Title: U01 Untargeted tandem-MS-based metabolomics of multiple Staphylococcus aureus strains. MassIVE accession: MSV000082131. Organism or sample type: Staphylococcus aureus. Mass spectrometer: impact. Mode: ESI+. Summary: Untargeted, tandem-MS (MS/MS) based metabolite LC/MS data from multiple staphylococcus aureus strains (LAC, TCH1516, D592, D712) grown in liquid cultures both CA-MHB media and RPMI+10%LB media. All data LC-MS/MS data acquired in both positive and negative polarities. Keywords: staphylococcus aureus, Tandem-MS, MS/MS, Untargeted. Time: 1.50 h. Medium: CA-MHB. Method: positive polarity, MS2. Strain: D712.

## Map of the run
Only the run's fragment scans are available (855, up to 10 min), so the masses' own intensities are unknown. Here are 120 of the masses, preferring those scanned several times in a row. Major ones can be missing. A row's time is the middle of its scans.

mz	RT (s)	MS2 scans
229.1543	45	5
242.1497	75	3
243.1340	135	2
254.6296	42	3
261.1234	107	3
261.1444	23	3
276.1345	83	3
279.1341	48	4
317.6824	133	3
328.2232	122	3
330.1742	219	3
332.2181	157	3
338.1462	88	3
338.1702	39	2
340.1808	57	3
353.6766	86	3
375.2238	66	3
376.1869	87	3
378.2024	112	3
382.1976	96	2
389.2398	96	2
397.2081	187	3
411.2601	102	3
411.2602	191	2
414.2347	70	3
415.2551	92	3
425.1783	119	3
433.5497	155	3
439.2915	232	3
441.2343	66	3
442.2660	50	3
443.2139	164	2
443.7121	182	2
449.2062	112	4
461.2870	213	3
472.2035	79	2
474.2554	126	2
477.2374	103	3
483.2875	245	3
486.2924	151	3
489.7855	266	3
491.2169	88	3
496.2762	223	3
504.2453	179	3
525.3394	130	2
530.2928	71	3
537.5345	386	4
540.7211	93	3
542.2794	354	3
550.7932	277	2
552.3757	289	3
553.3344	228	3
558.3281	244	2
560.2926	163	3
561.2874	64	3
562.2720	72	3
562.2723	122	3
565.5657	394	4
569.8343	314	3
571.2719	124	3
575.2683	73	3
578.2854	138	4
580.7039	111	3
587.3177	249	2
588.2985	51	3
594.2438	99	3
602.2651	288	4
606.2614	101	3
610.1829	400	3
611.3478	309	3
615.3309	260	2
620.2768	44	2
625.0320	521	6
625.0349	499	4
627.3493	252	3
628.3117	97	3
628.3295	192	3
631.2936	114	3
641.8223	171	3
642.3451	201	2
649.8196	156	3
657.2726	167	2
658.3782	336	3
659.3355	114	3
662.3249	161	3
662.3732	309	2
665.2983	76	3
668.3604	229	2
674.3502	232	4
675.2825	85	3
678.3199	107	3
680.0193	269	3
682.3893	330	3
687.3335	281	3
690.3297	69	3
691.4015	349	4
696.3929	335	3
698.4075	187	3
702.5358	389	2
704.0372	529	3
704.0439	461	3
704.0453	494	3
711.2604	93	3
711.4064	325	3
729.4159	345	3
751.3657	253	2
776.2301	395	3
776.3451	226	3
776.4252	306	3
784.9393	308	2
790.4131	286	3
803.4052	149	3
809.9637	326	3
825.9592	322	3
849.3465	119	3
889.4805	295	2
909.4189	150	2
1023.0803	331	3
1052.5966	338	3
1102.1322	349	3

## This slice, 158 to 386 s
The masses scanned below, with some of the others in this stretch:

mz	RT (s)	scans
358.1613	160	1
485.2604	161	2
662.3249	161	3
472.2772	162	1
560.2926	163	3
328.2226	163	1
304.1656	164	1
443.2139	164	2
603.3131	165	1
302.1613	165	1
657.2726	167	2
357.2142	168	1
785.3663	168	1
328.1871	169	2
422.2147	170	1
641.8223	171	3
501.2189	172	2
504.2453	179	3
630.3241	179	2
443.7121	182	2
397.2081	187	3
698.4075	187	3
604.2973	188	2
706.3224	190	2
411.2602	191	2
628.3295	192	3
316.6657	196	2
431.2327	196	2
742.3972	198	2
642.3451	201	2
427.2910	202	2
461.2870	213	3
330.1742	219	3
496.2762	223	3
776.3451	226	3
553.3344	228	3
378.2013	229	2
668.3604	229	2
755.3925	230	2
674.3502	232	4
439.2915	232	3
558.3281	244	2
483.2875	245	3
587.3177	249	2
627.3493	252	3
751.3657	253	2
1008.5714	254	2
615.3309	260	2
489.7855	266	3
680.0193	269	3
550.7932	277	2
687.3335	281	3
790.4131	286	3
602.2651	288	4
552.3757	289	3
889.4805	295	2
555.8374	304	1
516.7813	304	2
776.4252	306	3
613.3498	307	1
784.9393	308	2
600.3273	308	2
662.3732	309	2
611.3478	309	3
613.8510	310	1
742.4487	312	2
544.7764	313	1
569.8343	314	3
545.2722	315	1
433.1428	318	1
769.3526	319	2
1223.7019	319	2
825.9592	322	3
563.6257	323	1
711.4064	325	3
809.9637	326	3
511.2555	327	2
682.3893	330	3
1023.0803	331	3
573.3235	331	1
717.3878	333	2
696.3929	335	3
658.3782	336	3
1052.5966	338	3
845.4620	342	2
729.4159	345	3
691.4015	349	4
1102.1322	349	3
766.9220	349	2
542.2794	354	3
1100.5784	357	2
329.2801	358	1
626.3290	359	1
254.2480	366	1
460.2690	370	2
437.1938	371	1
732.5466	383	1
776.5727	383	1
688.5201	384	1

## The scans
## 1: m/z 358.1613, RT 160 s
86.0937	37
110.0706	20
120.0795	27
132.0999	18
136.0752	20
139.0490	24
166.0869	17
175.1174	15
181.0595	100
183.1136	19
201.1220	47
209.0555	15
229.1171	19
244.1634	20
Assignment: Best ion formula, uncertain: C15H24N3O7+. (p = 0.76).
Peaks: 244.1634 C11H22N3O3+; 229.1171 C10H17N2O4+; 209.0555 C9H9N2O4+; 201.1220 C9H17N2O3+; 181.0595 C8H9N2O3+; 166.0869 C9H12NO2+; 139.0490 C6H7N2O2+; 136.0752 C8H10NO+; 132.0999 C6H14NO2+; 120.0795 C8H10N+; 110.0706 C5H8N3+

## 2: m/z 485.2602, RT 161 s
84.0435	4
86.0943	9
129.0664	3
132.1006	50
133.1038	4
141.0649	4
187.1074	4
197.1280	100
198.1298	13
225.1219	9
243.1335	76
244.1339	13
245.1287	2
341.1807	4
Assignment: Best ion formula, uncertain: C22H37N4O8+. (p = 0.90).
Peaks: 244.1339 C15H18NO2+; 243.1335 C11H19N2O4+; 225.1219 C11H17N2O3+; 197.1280 C10H17N2O2+; 141.0649 C6H9N2O2+; 132.1006 C6H14NO2+; 84.0435 C4H6NO+

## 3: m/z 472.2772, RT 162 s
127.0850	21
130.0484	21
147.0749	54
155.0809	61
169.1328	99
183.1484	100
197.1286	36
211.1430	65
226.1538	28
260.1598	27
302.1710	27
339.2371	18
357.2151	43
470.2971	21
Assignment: C21H38N5O7+; most likely C21H37N5O7 as [M+H]+. No structure assigned. (p = 0.80). Class: Polypeptides.
Peaks: 260.1598 C11H22N3O4+; 226.1538 C11H20N3O2+; 211.1430 C11H19N2O2+; 197.1286 C10H17N2O2+; 183.1484 C10H19N2O+; 169.1328 C9H17N2O+; 155.0809 C7H11N2O2+; 147.0749 C5H11N2O3+; 130.0484 C5H8NO3+; 127.0850 C6H11N2O+

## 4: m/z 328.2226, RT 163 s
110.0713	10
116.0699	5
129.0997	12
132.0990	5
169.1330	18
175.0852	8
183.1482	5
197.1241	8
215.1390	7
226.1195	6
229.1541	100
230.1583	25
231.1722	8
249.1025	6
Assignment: C16H30N3O4+; most likely C16H29N3O4 as [M+H]+. No structure assigned. (p = 0.94).
Peaks: 229.1541 C11H21N2O3+ loss of C5H9NO; 215.1390 C10H19N2O3+; 183.1482 C10H19N2O+; 175.0852 C10H11N2O+; 169.1330 C9H17N2O+; 116.0699 C5H10NO2+; 110.0713 C5H8N3+

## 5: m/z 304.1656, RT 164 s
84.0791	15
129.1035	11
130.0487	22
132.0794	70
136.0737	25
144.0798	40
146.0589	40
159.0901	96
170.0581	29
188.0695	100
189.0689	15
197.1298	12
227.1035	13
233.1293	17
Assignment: [M+H]+ of C16H21N3O3; a weak lead is Val-trp, CC(C)C(N)C(=O)NC(Cc1c[nH]c2ccccc12)C(=O)O or something close to it. (p = 0.57). Class: Carboxylic acids and derivatives.
Peaks: 233.1293 C13H17N2O2+ loss of C3H5NO; 197.1298 C15H17+; 189.0689 C15H9+; 188.0695 C11H10NO2+; 170.0581 C11H8NO+; 159.0901 C10H11N2+; 146.0589 C9H8NO+; 144.0798 C10H10N+; 136.0737 C8H10NO+; 132.0794 C9H10N+; 130.0487 C5H8NO3+; 84.0791 C5H10N+

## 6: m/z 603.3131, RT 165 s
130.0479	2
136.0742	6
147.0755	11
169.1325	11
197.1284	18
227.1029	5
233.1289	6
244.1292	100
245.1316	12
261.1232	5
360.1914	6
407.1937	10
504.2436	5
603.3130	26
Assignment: Likely CC(C)C(N)C(=O)N1CCCC1C(=O)NC(Cc1ccc(O)cc1)C(=O)N1CCCC1C(=O)NC(CCC(N)=O)C(=O)O or a close isomer (C29H42N6O8, [M+H]+). (p = 0.80). Class: Polypeptides.
Peaks: 603.3130 precursor; 504.2436 C24H34N5O7+ loss of C5H9NO; 261.1232 C14H17N2O3+; 233.1289 C13H17N2O2+; 197.1284 C10H17N2O2+; 169.1325 C9H17N2O+; 147.0755 C5H11N2O3+; 136.0742 C8H10NO+

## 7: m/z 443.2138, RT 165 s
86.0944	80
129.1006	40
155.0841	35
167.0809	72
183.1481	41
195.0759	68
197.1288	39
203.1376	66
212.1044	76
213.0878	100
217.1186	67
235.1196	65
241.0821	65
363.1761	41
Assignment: C19H31N4O8+; most likely C19H32N4O9 as [M+H-H2O]+. No structure assigned. A better scan would help confirm this. (p = 0.72).
Peaks: 363.1761 C15H27N2O8+ loss of C4H4N2; 241.0821 C10H13N2O5+; 217.1186 C9H17N2O4+; 203.1376 C9H19N2O3+; 197.1288 C10H17N2O2+; 195.0759 C9H11N2O3+; 183.1481 C10H19N2O+; 167.0809 C8H11N2O2+; 155.0841 C12H11+; 129.1006 C6H13N2O+

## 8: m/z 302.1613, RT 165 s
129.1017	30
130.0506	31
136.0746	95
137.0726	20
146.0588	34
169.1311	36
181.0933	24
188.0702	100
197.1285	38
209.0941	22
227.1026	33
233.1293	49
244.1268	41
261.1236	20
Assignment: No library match. No confident formula.

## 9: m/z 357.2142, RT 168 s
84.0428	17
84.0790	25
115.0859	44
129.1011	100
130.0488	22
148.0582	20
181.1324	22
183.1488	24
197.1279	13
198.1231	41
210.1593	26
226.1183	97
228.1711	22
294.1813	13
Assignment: C16H29N4O5+; most likely C16H28N4O5 as [M+H]+. No structure assigned. (p = 0.90).
Candidates for C16H28N4O5 [M+H]+, with the chance of each: 0.16 Pro-Gln-Ile, CCC(C)C(NC(=O)C(CCC(N)=O)NC(=O)C1CCCN1)C(=O)O; 0.84 other
Peaks: 294.1813 C15H24N3O3+ loss of CH5NO2; 226.1183 C10H16N3O3+; 210.1593 C11H20N3O+; 198.1231 C9H16N3O2+; 197.1279 C10H17N2O2+; 183.1488 C10H19N2O+; 181.1324 C10H17N2O+; 130.0488 C5H8NO3+; 129.1011 C6H13N2O+; 115.0859 C5H11N2O+; 84.0790 C5H10N+

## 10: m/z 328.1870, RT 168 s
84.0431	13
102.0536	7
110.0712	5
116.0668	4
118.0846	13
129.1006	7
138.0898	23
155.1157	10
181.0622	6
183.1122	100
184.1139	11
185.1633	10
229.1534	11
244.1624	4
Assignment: Best ion formula, uncertain: C15H26N3O5+. (p = 0.80).
Peaks: 244.1624 C11H22N3O3+ loss of C4H4O2; 229.1534 C11H21N2O3+ loss of C4H5NO2; 185.1633 C10H21N2O+; 183.1122 C9H15N2O2+; 155.1157 C8H15N2O+; 138.0898 C8H12NO+; 129.1006 C6H13N2O+; 118.0846 C5H12NO2+; 110.0712 C5H8N3+; 102.0536 C4H8NO2+; 84.0431 C4H6NO+

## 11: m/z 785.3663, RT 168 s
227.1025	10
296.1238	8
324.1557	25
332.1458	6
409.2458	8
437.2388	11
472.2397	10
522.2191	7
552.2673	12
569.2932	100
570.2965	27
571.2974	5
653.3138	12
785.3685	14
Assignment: Best ion formula, uncertain: C33H53N8O14+. (p = 0.59).
Peaks: 785.3685 precursor; 653.3138 C29H45N6O11+

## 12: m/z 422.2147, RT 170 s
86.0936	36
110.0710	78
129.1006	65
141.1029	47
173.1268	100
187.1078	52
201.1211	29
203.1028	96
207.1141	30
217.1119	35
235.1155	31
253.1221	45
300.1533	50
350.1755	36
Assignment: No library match. No confident formula. Small ions: 141.1029 C7H13N2O+.

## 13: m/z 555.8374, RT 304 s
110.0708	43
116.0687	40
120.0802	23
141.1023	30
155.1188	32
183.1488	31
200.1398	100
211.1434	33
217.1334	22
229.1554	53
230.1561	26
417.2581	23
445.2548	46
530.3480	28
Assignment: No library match. No confident formula. Small ions: 120.0802 C8H10N+, 116.0687 C5H10NO2+. Possible markers: 120.0802 (phenylalanine immonium).

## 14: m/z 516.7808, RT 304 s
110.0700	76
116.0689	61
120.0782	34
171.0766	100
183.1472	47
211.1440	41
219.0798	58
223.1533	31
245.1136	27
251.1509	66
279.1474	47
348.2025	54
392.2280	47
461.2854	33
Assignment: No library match. No confident formula. Small ions: 116.0689 C5H10NO2+.

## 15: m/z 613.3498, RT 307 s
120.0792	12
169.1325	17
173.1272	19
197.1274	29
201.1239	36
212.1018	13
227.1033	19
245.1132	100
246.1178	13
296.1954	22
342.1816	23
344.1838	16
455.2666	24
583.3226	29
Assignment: Best ion formula, uncertain: C29H49N4O10+. (p = 0.51).
Peaks: 455.2666 C18H39N4O9+; 344.1838 C20H26NO4+; 296.1954 C15H26N3O3+; 245.1132 C10H17N2O5+; 227.1033 C10H15N2O4+; 212.1018 C9H14N3O3+; 201.1239 C9H17N2O3+; 197.1274 C10H17N2O2+; 173.1272 C8H17N2O2+; 169.1325 C9H17N2O+; 120.0792 C8H10N+

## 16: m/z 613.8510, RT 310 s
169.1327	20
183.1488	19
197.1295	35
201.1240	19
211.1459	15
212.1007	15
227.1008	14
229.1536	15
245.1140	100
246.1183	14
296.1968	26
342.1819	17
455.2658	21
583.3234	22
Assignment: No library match. No confident formula.

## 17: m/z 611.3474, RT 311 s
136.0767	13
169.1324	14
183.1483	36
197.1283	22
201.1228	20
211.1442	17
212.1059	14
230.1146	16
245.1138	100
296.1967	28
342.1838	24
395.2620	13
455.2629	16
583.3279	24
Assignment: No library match. No confident formula.

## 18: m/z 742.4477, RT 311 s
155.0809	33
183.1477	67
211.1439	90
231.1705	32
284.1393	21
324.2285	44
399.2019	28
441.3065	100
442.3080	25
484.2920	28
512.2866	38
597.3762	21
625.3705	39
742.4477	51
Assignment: [M+H]+ of C38H59N7O8; a weak lead is CCC(C)C(NC(=O)C(NC(=O)C1CCCN1C(=O)C(Cc1ccccc1)NC(=O)C1CCCN1C(=O)CN)C(C)CC)C(=O)NC(C(=O)O)C(C)C or something close to it. (p = 0.52). Class: Polypeptides.
Candidates for C38H59N7O8 [M+H]+, with the chance of each: 0.42 CCC(C)C(NC(=O)C(NC(=O)C1CCCN1C(=O)C(Cc1ccccc1)NC(=O)C1CCCN1C(=O)CN)C(C)CC)C(=O)NC(C(=O)O)C(C)C; 0.12 CCC(C)C(NC(=O)C1CCCN1C(=O)C(Cc1ccccc1)NC(=O)C1CCCN1C(=O)CN)C(=O)NC(CC(C)C)C(=O)NC(C(=O)O)C(C)C; 0.46 other
Peaks: 742.4477 precursor; 512.2866 C27H38N5O5+; 231.1705 C11H23N2O3+; 211.1439 C11H19N2O2+; 183.1477 C10H19N2O+; 155.0809 C7H11N2O2+

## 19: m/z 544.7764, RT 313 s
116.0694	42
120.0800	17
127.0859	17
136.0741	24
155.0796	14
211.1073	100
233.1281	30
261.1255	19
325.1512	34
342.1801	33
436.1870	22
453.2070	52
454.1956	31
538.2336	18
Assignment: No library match. No confident formula. Small ions: 120.0800 C8H10N+, 116.0694 C5H10NO2+. Possible markers: 120.0800 (phenylalanine immonium).

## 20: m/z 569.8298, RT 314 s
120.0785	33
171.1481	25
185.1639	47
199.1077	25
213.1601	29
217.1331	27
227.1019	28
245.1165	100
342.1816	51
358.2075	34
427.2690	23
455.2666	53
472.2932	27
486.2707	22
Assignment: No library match. No confident formula.

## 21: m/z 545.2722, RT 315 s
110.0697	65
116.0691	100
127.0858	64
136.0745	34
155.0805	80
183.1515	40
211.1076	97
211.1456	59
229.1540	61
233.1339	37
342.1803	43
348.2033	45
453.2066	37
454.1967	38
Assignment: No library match. No confident formula. Small ions: 116.0691 C5H10NO2+.

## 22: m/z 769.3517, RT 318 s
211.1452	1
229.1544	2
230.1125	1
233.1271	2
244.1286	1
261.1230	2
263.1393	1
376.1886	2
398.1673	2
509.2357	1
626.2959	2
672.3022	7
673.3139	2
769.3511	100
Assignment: C39H50N6NaO9+; most likely C39H50N6O9 as [M+Na]+. No structure assigned. (p = 0.89) Class: Polypeptides. Another ion of the same compound would help confirm this.

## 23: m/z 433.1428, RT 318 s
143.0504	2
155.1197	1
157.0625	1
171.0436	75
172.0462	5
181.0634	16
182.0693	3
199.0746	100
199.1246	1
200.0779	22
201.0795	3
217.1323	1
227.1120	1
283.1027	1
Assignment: [M+H]+ of C21H24N2O6S, probably CCOc1ccc2ccccc2c1C(=O)NC(C(=O)O)C1NC(C(=O)O)C(C)(C)S1. (p = 0.70).
Candidates for C21H24N2O6S [M+H]+, with the chance of each: 0.70 CCOc1ccc2ccccc2c1C(=O)NC(C(=O)O)C1NC(C(=O)O)C(C)(C)S1; 0.30 other

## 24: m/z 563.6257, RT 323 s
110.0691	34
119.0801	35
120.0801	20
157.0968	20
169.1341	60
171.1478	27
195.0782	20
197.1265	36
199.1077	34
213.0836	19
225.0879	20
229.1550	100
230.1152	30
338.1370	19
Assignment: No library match. No confident formula. Small ions: 169.1341 C9H17N2O+, 120.0801 C8H10N+, 119.0801 C4H11N2O2+. Possible markers: 120.0801 (phenylalanine immonium).

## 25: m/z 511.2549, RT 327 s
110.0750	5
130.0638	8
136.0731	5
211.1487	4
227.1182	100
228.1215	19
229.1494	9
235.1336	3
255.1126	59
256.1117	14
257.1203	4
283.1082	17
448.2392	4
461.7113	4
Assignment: C27H35N4O6+; most likely C27H34N4O6 as [M+H]+. No structure assigned. (p = 0.89).
Peaks: 283.1082 C16H15N2O3+; 256.1117 C19H14N+; 255.1126 C15H15N2O2+; 227.1182 C14H15N2O+; 211.1487 C16H19+; 130.0638 C9H8N+

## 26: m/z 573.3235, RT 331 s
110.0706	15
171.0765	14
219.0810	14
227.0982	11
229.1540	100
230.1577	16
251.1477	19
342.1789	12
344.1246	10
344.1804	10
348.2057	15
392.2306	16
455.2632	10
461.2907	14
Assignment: Best ion formula, uncertain: C25H45N6O9+. (p = 0.51).
Peaks: 348.2057 C22H26N3O+; 344.1804 C15H26N3O6+; 229.1540 C11H21N2O3+; 227.0982 C5H15N4O6+; 171.0765 C7H11N2O3+; 110.0706 C5H8N3+

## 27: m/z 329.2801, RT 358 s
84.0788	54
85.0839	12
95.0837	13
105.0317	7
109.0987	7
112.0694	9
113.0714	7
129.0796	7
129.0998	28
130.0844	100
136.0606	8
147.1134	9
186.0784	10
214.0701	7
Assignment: [M+H]+ of C18H36N2O3; a weak lead is Lys-C12:0, CCCCCCCCCCCC(=O)NC(CCCCN)C(=O)O or something close to it. (p = 0.58). Class: Carboxylic acids and derivatives.
Candidates for C18H36N2O3 [M+H]+, with the chance of each: 0.22 Lys-C12:0, CCCCCCCCCCCC(=O)NC(CCCCN)C(=O)O; 0.16 Lauroyl Lysine, CCCCCCCCCCCC(=O)NCCCCC(N)C(=O)O; 0.62 other
Peaks: 147.1134 C6H15N2O2+; 130.0844 C6H12NO2+; 113.0714 C5H9N2O+; 105.0317 C7H5O+; 95.0837 C7H11+

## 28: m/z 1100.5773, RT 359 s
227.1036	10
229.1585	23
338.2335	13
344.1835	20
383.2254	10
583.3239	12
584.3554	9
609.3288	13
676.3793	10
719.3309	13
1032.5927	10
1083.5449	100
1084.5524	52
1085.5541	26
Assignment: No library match. No confident formula. Losses from the precursor: NH3 to 1083.5449.

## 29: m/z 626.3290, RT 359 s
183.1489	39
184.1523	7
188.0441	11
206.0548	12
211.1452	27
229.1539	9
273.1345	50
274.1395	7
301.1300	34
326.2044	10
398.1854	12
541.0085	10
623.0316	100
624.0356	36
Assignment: C31H44N7O7+; most likely C31H43N7O7 as [M+H]+. No structure assigned. (p = 0.95).
Peaks: 273.1345 C14H17N4O2+; 229.1539 C11H21N2O3+; 211.1452 C16H19+; 206.0548 C9H8N3O3+; 188.0441 C9H6N3O2+; 183.1489 C10H19N2O+

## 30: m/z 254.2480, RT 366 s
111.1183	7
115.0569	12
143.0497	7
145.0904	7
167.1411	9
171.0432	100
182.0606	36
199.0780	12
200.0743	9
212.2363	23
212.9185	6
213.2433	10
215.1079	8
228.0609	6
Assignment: Best ion formula, uncertain: C16H32NO+. May be an in-source fragment. Some main peaks are unassigned, so the spectrum may be mixed.

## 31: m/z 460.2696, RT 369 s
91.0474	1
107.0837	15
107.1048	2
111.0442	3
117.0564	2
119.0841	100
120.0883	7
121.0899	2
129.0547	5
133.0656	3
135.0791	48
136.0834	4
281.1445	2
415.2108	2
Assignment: Composition C26H38NO6+; not identified further. A better scan would help confirm this. (p = 0.95).
Peaks: 135.0791 C9H11O+; 129.0547 C6H9O3+; 119.0841 C9H11+; 107.0837 C8H11+

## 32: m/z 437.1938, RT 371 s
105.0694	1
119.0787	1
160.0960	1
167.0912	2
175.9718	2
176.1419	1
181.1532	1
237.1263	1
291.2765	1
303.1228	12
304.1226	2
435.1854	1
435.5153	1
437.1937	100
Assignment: C24H30NaO6+; most likely C24H30O6 as [M+Na]+. No structure assigned. A better scan would help confirm this. (p = 0.91).
Candidates for C24H30O6 [M+Na]+, with the chance of each: 0.21 Dimethyldibenzylidene sorbitol, Cc1ccc(C2OC3COC(c4ccc(C)c(C)c4)OC3C(C(O)CO)O2)cc1C; 0.05 CCc1ccc(C2OC3COC(c4ccc(CC)cc4)OC3C(C(O)CO)O2)cc1; 0.04 Cc1ccc(C2OC3COC(c4ccc(C)cc4C)OC3C(C(O)CO)O2)c(C)c1; 0.04 Cc1ccc(C2OCC(C3OC(c4ccc(C)c(C)c4)OC3C(O)CO)O2)cc1C; 0.66 other
Peaks: 437.1937 precursor; 303.1228 C17H19O5+; 237.1263 C17H17O+; 167.0912 C6H15O5+; 105.0694 C8H9+

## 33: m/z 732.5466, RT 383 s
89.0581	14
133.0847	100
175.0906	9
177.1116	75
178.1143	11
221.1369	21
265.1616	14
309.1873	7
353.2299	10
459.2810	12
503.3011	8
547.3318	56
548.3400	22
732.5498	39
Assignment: C36H78NO13+; most likely C36H74O13 as [M+NH4]+. No structure assigned. (p = 0.83). Class: Organooxygen compounds.
Candidates for C36H74O13 [M+NH4]+, with the chance of each: 0.24 CCCCCCCCCCCCOCCOCCOCCOCCOCCOCCOCCOCCOCCOCCOCCOCCO; 0.04 CCCCCCCCCCC(C)OCCOCCOCCOCCOCCOCCOCCOCCOCCOCCOCCOCCO (in silico); 0.72 other
Peaks: 732.5498 precursor; 547.3318 C24H51O13+; 503.3011 C22H47O12+; 459.2810 C20H43O11+; 353.2299 C20H33O5+; 309.1873 C14H29O7+; 265.1616 C12H25O6+; 221.1369 C10H21O5+; 177.1116 C8H17O4+; 133.0847 C6H13O3+; 89.0581 C4H9O2+

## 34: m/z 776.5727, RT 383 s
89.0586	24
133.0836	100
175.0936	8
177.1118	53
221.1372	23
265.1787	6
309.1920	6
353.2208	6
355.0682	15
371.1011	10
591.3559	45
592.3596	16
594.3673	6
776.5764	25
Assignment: Best ion formula, uncertain: C38H82NO14+. The call may need more than this one scan. (p = 0.60).
Candidates for C38H78O14 [M+NH4]+, with the chance of each: 0.20 CCCCCCCCCCCCOCCOCCOCCOCCOCCOCCOCCOCCOCCOCCOCCOCCOCCO; 0.80 other
Peaks: 776.5764 precursor; 591.3559 C26H55O14+; 265.1787 C16H25O3+; 221.1372 C10H21O5+; 177.1118 C8H17O4+; 89.0586 C4H9O2+

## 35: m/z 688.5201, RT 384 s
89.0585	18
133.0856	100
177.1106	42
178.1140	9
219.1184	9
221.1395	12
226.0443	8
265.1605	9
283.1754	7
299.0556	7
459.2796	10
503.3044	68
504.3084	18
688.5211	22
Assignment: C34H74NO12+; most likely C34H70O12 as [M+NH4]+. No structure assigned. (p = 0.74). Class: Organooxygen compounds.
Peaks: 688.5211 precursor; 503.3044 C22H47O12+; 459.2796 C20H43O11+; 283.1754 C12H27O7+; 177.1106 C8H17O4+; 133.0856 C6H13O3+; 89.0585 C4H9O2+

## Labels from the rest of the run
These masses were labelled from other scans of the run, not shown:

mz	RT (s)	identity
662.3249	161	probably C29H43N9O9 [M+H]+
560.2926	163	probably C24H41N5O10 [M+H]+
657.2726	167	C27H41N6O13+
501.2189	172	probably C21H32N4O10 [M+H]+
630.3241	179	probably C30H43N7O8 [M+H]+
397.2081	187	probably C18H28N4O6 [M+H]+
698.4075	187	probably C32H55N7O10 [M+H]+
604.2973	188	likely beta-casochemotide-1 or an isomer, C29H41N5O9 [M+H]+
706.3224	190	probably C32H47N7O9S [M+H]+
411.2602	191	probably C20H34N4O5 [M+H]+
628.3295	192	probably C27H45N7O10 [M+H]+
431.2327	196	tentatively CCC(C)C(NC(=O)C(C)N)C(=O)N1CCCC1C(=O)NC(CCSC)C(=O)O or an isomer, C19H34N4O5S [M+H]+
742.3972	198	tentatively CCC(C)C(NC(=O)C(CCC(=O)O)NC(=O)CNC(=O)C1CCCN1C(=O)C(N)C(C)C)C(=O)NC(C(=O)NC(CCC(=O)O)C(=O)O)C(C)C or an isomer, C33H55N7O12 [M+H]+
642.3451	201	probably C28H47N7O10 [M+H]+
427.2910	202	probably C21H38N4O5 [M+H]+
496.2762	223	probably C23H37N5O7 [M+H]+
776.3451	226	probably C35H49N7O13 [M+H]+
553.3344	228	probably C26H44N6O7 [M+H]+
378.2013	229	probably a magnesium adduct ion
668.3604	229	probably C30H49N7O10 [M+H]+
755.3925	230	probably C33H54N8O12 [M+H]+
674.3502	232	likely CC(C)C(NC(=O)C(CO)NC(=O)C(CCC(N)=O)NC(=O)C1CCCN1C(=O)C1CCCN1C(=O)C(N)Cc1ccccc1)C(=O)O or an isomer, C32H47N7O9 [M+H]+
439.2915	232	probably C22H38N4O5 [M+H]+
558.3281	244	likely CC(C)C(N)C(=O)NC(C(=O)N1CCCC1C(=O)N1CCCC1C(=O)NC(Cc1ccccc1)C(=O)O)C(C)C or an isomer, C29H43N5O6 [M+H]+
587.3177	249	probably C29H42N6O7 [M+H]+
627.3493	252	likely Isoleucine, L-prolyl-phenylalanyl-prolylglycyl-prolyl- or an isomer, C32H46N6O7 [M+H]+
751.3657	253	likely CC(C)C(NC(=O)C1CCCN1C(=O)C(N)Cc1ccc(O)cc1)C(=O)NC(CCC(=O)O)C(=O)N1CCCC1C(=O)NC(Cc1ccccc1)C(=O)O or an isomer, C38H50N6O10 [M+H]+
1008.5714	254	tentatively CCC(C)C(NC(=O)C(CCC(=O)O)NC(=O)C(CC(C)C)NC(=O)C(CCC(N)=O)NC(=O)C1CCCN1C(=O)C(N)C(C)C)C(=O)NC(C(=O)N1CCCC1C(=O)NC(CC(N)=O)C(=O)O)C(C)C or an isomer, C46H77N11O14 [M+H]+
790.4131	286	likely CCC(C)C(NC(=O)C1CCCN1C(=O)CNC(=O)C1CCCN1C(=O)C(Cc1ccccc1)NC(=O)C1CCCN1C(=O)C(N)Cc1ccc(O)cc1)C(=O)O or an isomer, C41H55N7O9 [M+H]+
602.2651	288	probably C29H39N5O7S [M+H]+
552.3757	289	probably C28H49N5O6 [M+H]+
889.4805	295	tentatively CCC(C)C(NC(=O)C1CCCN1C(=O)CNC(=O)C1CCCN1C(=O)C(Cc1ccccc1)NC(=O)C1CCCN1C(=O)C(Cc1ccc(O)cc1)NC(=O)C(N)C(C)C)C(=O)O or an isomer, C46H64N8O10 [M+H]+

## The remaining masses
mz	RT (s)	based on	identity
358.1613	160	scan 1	tentatively C15H24N3O7+
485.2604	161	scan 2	tentatively C22H37N4O8+
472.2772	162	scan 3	probably C21H37N5O7 [M+H]+
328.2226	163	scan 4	probably C16H29N3O4 [M+H]+
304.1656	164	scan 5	tentatively Val-trp or an isomer, C16H21N3O3 [M+H]+
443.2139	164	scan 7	probably C19H32N4O9 [M+H-H2O]+
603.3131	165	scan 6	likely CC(C)C(N)C(=O)N1CCCC1C(=O)NC(Cc1ccc(O)cc1)C(=O)N1CCCC1C(=O)NC(CCC(N)=O)C(=O)O or an isomer, C29H42N6O8 [M+H]+
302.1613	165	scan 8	unassigned
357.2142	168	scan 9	probably C16H28N4O5 [M+H]+
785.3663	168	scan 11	tentatively C33H53N8O14+
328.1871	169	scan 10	tentatively C15H26N3O5+
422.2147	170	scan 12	unassigned
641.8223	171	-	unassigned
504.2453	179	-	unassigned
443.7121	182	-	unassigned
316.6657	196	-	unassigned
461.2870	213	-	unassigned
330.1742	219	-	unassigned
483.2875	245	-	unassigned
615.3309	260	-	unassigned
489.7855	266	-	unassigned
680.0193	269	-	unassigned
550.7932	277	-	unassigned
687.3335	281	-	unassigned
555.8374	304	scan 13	unassigned
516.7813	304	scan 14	unassigned
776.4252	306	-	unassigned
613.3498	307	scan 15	tentatively C29H49N4O10+
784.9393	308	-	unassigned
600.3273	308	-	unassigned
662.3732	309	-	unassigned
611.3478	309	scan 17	unassigned
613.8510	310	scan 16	unassigned
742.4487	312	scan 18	tentatively CCC(C)C(NC(=O)C(NC(=O)C1CCCN1C(=O)C(Cc1ccccc1)NC(=O)C1CCCN1C(=O)CN)C(C)CC)C(=O)NC(C(=O)O)C(C)C or an isomer, C38H59N7O8 [M+H]+
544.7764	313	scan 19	unassigned
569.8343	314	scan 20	unassigned
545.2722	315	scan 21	unassigned
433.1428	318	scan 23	likely CCOc1ccc2ccccc2c1C(=O)NC(C(=O)O)C1NC(C(=O)O)C(C)(C)S1, C21H24N2O6S [M+H]+
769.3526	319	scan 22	probably C39H50N6O9 [M+Na]+
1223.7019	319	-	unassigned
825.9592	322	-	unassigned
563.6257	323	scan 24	unassigned
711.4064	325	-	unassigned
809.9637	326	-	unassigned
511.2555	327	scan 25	probably C27H34N4O6 [M+H]+
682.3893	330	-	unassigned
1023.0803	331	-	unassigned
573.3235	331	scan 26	tentatively C25H45N6O9+
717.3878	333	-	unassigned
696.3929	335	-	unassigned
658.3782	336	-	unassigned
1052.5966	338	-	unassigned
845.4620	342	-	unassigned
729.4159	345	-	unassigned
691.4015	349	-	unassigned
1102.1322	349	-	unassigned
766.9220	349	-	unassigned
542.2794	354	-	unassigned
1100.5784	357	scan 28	unassigned
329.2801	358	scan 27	tentatively Lys-C12:0 or an isomer, C18H36N2O3 [M+H]+
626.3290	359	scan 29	probably C31H43N7O7 [M+H]+
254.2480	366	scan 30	tentatively C16H32NO+ (the spectrum may be mixed)
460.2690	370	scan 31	probably C26H38NO6+
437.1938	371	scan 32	probably C24H30O6 [M+Na]+
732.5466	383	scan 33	probably C36H74O13 [M+NH4]+
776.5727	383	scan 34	tentatively C38H82NO14+
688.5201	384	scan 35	probably C34H70O12 [M+NH4]+